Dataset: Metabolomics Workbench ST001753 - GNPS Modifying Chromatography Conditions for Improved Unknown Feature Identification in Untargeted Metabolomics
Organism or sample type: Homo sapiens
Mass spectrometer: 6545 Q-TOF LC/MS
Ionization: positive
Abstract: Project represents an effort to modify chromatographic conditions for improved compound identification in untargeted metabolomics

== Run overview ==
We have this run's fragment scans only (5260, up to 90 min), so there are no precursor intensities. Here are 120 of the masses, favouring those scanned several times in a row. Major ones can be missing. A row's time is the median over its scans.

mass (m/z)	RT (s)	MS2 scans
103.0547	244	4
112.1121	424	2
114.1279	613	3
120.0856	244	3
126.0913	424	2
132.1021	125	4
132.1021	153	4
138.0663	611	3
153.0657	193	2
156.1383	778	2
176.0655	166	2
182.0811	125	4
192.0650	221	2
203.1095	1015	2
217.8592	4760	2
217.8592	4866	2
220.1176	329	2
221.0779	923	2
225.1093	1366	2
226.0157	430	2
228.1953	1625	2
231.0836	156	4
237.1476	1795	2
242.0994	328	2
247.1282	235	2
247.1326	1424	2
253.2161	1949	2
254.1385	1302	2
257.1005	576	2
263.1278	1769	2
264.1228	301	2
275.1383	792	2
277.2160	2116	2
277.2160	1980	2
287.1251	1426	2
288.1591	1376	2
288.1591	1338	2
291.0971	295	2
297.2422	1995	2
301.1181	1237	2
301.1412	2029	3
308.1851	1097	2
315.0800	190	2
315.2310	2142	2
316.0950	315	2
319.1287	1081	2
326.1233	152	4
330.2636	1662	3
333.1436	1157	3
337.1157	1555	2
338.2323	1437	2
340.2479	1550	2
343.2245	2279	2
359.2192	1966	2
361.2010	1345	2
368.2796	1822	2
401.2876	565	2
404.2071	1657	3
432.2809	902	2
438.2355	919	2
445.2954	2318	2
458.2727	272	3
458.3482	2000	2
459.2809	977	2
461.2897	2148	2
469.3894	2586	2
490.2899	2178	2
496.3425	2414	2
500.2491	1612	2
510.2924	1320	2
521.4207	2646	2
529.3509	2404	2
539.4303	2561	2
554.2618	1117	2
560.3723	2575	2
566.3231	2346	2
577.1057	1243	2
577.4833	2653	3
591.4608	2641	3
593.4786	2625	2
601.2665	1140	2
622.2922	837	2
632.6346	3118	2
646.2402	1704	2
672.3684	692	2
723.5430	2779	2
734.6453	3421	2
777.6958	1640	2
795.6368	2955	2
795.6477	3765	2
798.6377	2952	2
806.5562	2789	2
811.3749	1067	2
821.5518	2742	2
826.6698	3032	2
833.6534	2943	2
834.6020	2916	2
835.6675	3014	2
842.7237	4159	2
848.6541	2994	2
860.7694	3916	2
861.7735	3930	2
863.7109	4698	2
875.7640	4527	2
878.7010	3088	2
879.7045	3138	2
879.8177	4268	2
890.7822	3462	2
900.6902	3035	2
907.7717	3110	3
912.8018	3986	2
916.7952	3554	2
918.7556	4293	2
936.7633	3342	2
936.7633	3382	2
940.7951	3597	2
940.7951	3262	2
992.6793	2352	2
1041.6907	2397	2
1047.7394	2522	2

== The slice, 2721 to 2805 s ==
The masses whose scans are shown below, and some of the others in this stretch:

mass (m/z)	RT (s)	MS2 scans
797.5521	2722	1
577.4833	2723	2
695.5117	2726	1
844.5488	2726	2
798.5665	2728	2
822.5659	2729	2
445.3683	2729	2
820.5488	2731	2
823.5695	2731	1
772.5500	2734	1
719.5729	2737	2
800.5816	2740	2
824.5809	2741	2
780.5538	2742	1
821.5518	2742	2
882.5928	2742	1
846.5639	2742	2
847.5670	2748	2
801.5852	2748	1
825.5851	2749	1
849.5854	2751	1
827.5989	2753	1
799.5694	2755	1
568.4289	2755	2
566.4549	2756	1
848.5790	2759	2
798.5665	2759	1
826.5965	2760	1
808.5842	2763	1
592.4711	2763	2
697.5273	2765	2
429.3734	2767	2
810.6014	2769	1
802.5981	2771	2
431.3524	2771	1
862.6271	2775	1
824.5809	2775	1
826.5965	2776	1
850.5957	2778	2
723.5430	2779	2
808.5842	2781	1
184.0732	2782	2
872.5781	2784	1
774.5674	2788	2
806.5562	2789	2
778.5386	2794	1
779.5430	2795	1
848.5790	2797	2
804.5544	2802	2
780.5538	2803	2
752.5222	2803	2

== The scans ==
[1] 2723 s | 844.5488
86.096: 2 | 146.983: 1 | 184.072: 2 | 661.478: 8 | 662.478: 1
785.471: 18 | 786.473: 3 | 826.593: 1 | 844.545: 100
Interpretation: [M+Na]+ of PC 38:6;O, C46H80NO9P.
Fragment ions:
  86.096 C5H12N+
  785.471 C43H71NaO9P+
  844.545 C46H80NNaO9P+ precursor

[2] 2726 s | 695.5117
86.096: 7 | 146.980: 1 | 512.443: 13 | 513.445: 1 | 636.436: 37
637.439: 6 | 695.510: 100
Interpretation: Ion C37H73N2NaO6P+, likely [M+Na]+ of C37H73N2O6P; structure open. Likely class: Sphingolipids.
Fragment ions:
  86.096 C5H12N+
  636.436 C34H64NNaO6P+
  695.510 C37H73N2NaO6P+ precursor

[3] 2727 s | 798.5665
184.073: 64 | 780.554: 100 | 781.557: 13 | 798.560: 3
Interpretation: [M+H]+ of PC 36:4;O, C44H80NO9P.
Fragment ions:
  184.073 C5H15NO4P+
  780.554 C44H79NO8P+
  798.560 C44H81NO9P+ precursor

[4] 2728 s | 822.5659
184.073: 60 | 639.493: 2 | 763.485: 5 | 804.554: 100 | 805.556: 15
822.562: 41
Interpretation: Appears at about the same time as scan 1, and the two masses fit one molecule, C46H80NO9P, as [M+Na]+ there and [M+H]+ here. Likely the lipid PC 38:6;O (C46H80NO9P, [M+H]+).
Fragment ions:
  184.073 C5H15NO4P+
  804.554 C46H79NO8P+
  822.562 C46H81NO9P+ precursor

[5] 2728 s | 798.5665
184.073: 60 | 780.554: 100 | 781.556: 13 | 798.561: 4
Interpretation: [M+H]+ of PC 36:4;O, C44H80NO9P.
Fragment ions:
  184.073 C5H15NO4P+
  780.554 C44H79NO8P+
  798.561 C44H81NO9P+ precursor

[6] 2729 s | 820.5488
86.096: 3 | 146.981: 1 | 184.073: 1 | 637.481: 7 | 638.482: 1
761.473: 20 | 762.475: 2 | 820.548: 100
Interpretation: Appears at about the same time as scan 3, and the two masses fit one molecule, C44H80NO9P, as [M+H]+ there and [M+Na]+ here. So this ion is probably C44H80NNaO9P+.
Fragment ions:
  86.096 C5H12N+
  761.473 C41H71NaO9P+
  820.548 C44H80NNaO9P+ precursor

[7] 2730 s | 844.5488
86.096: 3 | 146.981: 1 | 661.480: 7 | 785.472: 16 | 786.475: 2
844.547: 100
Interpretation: [M+Na]+ of PC 38:6;O, C46H80NO9P.
Fragment ions:
  86.096 C5H12N+
  785.472 C43H71NaO9P+
  844.547 C46H80NNaO9P+ precursor

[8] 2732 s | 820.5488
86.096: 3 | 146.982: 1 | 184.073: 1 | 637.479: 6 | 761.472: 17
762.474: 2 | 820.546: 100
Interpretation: Comes out with scan 3, and the two masses fit one molecule, C44H80NO9P, as [M+H]+ there and [M+Na]+ here. The ion is then C44H80NNaO9P+.
Fragment ions:
  86.096 C5H12N+
  761.472 C41H71NaO9P+
  820.546 C44H80NNaO9P+ precursor

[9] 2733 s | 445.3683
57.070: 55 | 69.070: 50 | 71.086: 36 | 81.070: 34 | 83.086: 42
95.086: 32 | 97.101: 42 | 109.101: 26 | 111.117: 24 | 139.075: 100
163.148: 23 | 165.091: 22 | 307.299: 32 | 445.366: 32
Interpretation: Composition C29H49O3+; not identified further.
Fragment ions:
  57.070 C4H9+
  69.070 C5H9+
  71.086 C5H11+
  81.070 C6H9+
  83.086 C6H11+
  95.086 C7H11+
  97.101 C7H13+
  109.101 C8H13+
  111.117 C8H15+
  139.075 C8H11O2+
  163.148 C12H19+
  165.091 C10H13O2+
  307.299 C21H39O+
  445.366 C29H49O3+ precursor

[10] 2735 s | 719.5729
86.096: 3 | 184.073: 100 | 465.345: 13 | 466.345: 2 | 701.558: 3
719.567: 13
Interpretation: Ion C39H80N2O7P+, likely [M+H]+ of C39H79N2O7P; structure open.
Fragment ions:
  184.073 C5H15NO4P+
  465.345 C23H50N2O5P+
  719.567 C39H80N2O7P+ precursor

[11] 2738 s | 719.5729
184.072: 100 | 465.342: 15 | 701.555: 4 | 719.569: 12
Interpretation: Ion C39H80N2O7P+, likely [M+H]+ of C39H79N2O7P; structure open.
Fragment ions:
  184.072 C5H15NO4P+
  465.342 C23H50N2O5P+
  719.569 C39H80N2O7P+ precursor

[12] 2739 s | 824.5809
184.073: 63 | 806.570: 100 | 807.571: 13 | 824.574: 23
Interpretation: Likely the lipid PC 38:5;O (C46H82NO9P, [M+H]+).
Fragment ions:
  184.073 C5H15NO4P+
  806.570 C46H81NO8P+
  824.574 C46H83NO9P+ precursor

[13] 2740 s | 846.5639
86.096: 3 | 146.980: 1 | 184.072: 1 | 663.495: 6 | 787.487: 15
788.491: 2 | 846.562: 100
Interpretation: Comes out with scan 12, and together they fit one molecule, C46H82NO9P, as [M+H]+ there and [M+Na]+ here. [M+Na]+ of PC 38:5;O, C46H82NO9P.
Fragment ions:
  86.096 C5H12N+
  787.487 C43H73NaO9P+
  846.562 C46H82NNaO9P+ precursor

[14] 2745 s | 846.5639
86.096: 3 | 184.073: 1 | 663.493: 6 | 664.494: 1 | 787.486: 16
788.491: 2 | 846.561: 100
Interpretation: Elutes with scan 12, and the two masses fit one molecule, C46H82NO9P, as [M+H]+ there and [M+Na]+ here. [M+Na]+ of PC 38:5;O, C46H82NO9P.
Fragment ions:
  86.096 C5H12N+
  787.486 C43H73NaO9P+
  846.561 C46H82NNaO9P+ precursor

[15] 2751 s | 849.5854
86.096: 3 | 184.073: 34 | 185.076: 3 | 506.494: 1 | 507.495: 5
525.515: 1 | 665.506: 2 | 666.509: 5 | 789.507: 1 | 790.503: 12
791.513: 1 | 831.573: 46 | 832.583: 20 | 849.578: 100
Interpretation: Precursor loses H2O to 831.573. By mass alone: 86.096 C5H12N+. No confident formula. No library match.

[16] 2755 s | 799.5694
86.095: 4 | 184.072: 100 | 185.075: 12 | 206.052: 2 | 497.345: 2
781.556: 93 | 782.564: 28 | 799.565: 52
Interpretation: Likely the lipid PC 36:4;O (C44H80NO9P, [M+H]+). The selected precursor is its M+1 isotope peak.

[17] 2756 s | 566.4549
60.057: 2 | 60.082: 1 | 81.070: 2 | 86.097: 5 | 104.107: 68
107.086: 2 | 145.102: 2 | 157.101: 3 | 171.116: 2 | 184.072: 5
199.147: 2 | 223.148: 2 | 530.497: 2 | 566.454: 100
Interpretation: Composition C30H65NO6P+; not identified further. Likely class: Glycerophospholipids.
Fragment ions:
  86.097 C5H12N+
  104.107 C5H14NO+
  184.072 C5H15NO4P+
  566.454 C30H65NO6P+ precursor

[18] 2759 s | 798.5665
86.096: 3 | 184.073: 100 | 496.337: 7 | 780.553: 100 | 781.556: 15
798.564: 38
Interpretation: [M+H]+ of PC 36:4;O, C44H80NO9P.
Fragment ions:
  184.073 C5H15NO4P+
  496.337 C24H51NO7P+
  780.553 C44H79NO8P+
  798.564 C44H81NO9P+ precursor

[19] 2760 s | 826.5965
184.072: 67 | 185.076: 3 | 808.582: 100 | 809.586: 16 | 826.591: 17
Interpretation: Ion C46H85NO9P+, likely [M+H]+ of C46H84NO9P; structure open. Likely class: Glycerophospholipids.
Fragment ions:
  184.072 C5H15NO4P+
  808.582 C46H83NO8P+
  826.591 C46H85NO9P+ precursor

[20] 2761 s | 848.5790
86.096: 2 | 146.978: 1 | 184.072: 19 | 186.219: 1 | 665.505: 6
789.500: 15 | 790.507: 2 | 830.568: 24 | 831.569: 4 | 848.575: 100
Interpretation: Comes out with scan 19, and the two masses fit one molecule, C46H84NO9P, as [M+H]+ there and [M+Na]+ here. Likely the lipid PC 38:4;O (C46H84NO9P, [M+Na]+). Another ion of the same compound would help confirm this.
Fragment ions:
  86.096 C5H12N+
  789.500 C43H75NaO9P+
  830.568 C46H82NNaO8P+
  848.575 C46H84NNaO9P+ precursor

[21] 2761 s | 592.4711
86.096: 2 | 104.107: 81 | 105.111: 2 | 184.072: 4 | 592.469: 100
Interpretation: [M+H]+ of LPC O-24:1, C32H66NO6P.
Fragment ions:
  104.107 C5H14NO+
  184.072 C5H15NO4P+
  592.469 C32H67NO6P+ precursor

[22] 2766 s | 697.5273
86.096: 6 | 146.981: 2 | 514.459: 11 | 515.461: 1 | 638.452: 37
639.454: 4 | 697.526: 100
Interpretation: [M+Na]+ of SM 32:1;O2, C37H75N2O6P.
Fragment ions:
  86.096 C5H12N+
  146.981 C2H5NaO4P+
  638.452 C34H66NNaO6P+
  697.526 C37H75N2NaO6P+ precursor

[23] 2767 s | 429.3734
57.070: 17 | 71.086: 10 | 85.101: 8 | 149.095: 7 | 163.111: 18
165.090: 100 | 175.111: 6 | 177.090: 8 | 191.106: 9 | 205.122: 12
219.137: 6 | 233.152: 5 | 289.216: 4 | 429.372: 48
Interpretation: Composition C29H49O2+; not identified further. Likely class: Prenol lipids.
Fragment ions:
  57.070 C4H9+
  71.086 C5H11+
  85.101 C6H13+
  149.095 C10H13O+
  163.111 C11H15O+
  165.090 C10H13O2+
  175.111 C12H15O+
  177.090 C11H13O2+
  191.106 C12H15O2+
  205.122 C13H17O2+
  219.137 C14H19O2+
  233.152 C15H21O2+
  289.216 C19H29O2+
  429.372 C29H49O2+ precursor

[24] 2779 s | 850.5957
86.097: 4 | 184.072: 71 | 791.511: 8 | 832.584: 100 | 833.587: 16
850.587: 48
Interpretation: Likely the lipid PC 40:6;O (C48H84NO9P, [M+H]+).
Fragment ions:
  184.072 C5H15NO4P+
  832.584 C48H83NO8P+
  850.587 C48H85NO9P+ precursor

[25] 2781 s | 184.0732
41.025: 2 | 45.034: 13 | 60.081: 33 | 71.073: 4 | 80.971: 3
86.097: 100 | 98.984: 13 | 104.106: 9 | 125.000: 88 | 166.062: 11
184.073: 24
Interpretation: Composition C5H15NO4P+; not identified further. Possibly formed in the source.
Fragment ions:
  45.034 C2H5O+
  60.081 C3H10N+
  86.097 C5H12N+
  98.984 H4O4P+
  104.106 C5H14NO+
  125.000 C2H6O4P+
  166.062 C5H13NO3P+
  184.073 C5H15NO4P+ precursor

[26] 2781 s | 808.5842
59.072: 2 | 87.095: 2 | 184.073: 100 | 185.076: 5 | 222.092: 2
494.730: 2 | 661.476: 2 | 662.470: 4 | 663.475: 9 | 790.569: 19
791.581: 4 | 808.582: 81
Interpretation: phosphatidylcholine; PC 38:5; C46H82NO8P; [M+H]+. Sum composition; the individual chains are not resolved.
Fragment ions:
  184.073 C5H15NO4P+
  663.475 C39H68O6P+
  790.569 C46H81NO7P+
  808.582 C46H83NO8P+ precursor

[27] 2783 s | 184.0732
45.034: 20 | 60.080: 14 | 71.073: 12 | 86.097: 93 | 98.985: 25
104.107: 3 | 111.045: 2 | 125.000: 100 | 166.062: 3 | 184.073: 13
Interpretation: Composition C5H15NO4P+; not identified further. Possibly formed in the source.
Fragment ions:
  45.034 C2H5O+
  60.080 C3H10N+
  86.097 C5H12N+
  98.985 H4O4P+
  125.000 C2H6O4P+
  184.073 C5H15NO4P+ precursor

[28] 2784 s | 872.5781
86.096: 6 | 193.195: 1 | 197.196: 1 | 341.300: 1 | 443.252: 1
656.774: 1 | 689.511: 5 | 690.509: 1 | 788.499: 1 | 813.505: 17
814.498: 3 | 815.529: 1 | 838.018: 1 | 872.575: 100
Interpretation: Likely the lipid PC 40:6;O (C48H84NO9P, [M+Na]+). Another ion of the same compound would help confirm this.
Fragment ions:
  86.096 C5H12N+
  193.195 C14H25+
  813.505 C45H75NaO9P+
  814.498 C44H74NNaO9P+
  872.575 C48H84NNaO9P+ precursor

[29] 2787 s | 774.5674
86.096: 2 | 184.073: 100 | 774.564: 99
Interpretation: Ion C42H81NO9P+, likely [M+H]+ of C42H80NO9P; structure open. Likely class: Glycerophospholipids.
Fragment ions:
  184.073 C5H15NO4P+
  774.564 C42H81NO9P+ precursor

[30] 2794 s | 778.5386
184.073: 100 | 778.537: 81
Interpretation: Ion C44H77NO8P+, likely [M+H]+ of C44H76NO8P; structure open. Likely class: Glycerophospholipids.
Fragment ions:
  184.073 C5H15NO4P+
  778.537 C44H77NO8P+ precursor

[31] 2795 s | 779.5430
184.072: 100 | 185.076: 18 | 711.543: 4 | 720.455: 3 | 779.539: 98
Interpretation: Likely the lipid PC 36:6 (C44H76NO8P, [M+H]+). The selected precursor is its M+1 isotope peak.

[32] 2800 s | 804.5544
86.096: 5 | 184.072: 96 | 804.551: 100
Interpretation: Level 3: PC 38:7 | C46H78NO8P | [M+H]+. Only the total of carbons and double bonds is known.
Fragment ions:
  86.096 C5H12N+
  184.072 C5H15NO4P+
  804.551 C46H79NO8P+ precursor

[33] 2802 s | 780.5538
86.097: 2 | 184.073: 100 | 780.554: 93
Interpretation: Ion C44H79NO8P+, likely [M+H]+ of C44H78NO8P; structure open. Likely class: Glycerophospholipids.
Fragment ions:
  184.073 C5H15NO4P+
  780.554 C44H79NO8P+ precursor

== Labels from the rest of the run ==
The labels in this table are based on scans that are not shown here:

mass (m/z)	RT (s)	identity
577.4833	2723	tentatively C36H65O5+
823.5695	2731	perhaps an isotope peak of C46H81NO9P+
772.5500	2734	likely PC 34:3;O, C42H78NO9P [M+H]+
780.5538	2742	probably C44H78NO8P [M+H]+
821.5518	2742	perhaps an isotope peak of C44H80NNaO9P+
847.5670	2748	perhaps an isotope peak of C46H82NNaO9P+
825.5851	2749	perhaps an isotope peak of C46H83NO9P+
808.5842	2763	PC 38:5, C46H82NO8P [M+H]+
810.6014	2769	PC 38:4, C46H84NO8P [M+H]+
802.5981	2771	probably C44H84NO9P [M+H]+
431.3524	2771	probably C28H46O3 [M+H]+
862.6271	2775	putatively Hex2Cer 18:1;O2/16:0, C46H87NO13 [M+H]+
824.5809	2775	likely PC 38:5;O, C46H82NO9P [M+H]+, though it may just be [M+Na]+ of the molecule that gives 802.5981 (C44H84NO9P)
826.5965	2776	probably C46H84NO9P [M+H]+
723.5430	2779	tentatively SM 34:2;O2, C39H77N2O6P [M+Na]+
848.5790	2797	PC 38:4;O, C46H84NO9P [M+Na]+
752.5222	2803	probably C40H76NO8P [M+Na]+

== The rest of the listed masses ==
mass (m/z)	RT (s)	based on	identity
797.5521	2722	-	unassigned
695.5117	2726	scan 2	probably C37H73N2O6P [M+Na]+
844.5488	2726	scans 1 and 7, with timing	probably [M+Na]+ of the molecule that gives 822.5659 (likely PC 38:6;O)
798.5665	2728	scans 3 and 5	PC 36:4;O, C44H80NO9P [M+H]+
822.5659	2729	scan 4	likely PC 38:6;O, C46H80NO9P [M+H]+
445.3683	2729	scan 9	C29H49O3+
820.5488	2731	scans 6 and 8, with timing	probably [M+Na]+ of the molecule that gives 798.5665 (PC 36:4;O)
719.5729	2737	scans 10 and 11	probably C39H79N2O7P [M+H]+
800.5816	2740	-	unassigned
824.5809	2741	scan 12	likely PC 38:5;O, C46H82NO9P [M+H]+
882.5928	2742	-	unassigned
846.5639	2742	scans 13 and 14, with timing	probably [M+Na]+ of the molecule that gives 824.5809 (likely PC 38:5;O)
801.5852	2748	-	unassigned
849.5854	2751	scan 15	unassigned
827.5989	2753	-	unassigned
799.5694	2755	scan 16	perhaps an isotope peak of C44H81NO9P+
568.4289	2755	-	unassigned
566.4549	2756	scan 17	C30H65NO6P+
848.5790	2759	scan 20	likely PC 38:4;O, C46H84NO9P [M+Na]+
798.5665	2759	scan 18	PC 36:4;O, C44H80NO9P [M+H]+
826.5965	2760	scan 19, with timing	probably [M+H]+ of the molecule that gives 848.5790 (likely PC 38:4;O)
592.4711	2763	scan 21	LPC O-24:1, C32H66NO6P [M+H]+
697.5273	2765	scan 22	SM 32:1;O2, C37H75N2O6P [M+Na]+
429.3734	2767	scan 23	C29H49O2+
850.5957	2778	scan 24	likely PC 40:6;O, C48H84NO9P [M+H]+
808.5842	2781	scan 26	PC 38:5, C46H82NO8P [M+H]+
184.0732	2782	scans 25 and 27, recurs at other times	C5H15NO4P+ (perhaps background, or a peak's tail)
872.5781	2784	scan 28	likely PC 40:6;O, C48H84NO9P [M+Na]+
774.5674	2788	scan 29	probably C42H80NO9P [M+H]+
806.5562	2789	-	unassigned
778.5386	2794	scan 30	probably C44H76NO8P [M+H]+
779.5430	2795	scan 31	perhaps an isotope peak of C44H77NO8P+
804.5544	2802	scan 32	PC 38:7, C46H78NO8P [M+H]+
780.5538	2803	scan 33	probably C44H78NO8P [M+H]+

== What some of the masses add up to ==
- At 2728 s, 2 masses probably come from one molecule, PC 36:4;O (C44H80NO9P): 798.5665 [M+H]+ and 820.5488 [M+Na]+.
- At 2729 s, 2 masses probably come from one molecule, likely PC 38:6;O (C46H80NO9P): 822.5659 [M+H]+ and 844.5488 [M+Na]+.
- At 2741 s, 2 masses probably come from one molecule, likely PC 38:5;O (C46H82NO9P): 824.5809 [M+H]+ and 846.5639 [M+Na]+.
- At 2759 s, 2 masses probably come from one molecule, likely PC 38:4;O (C46H84NO9P): 848.5790 [M+Na]+ and 826.5965 [M+H]+.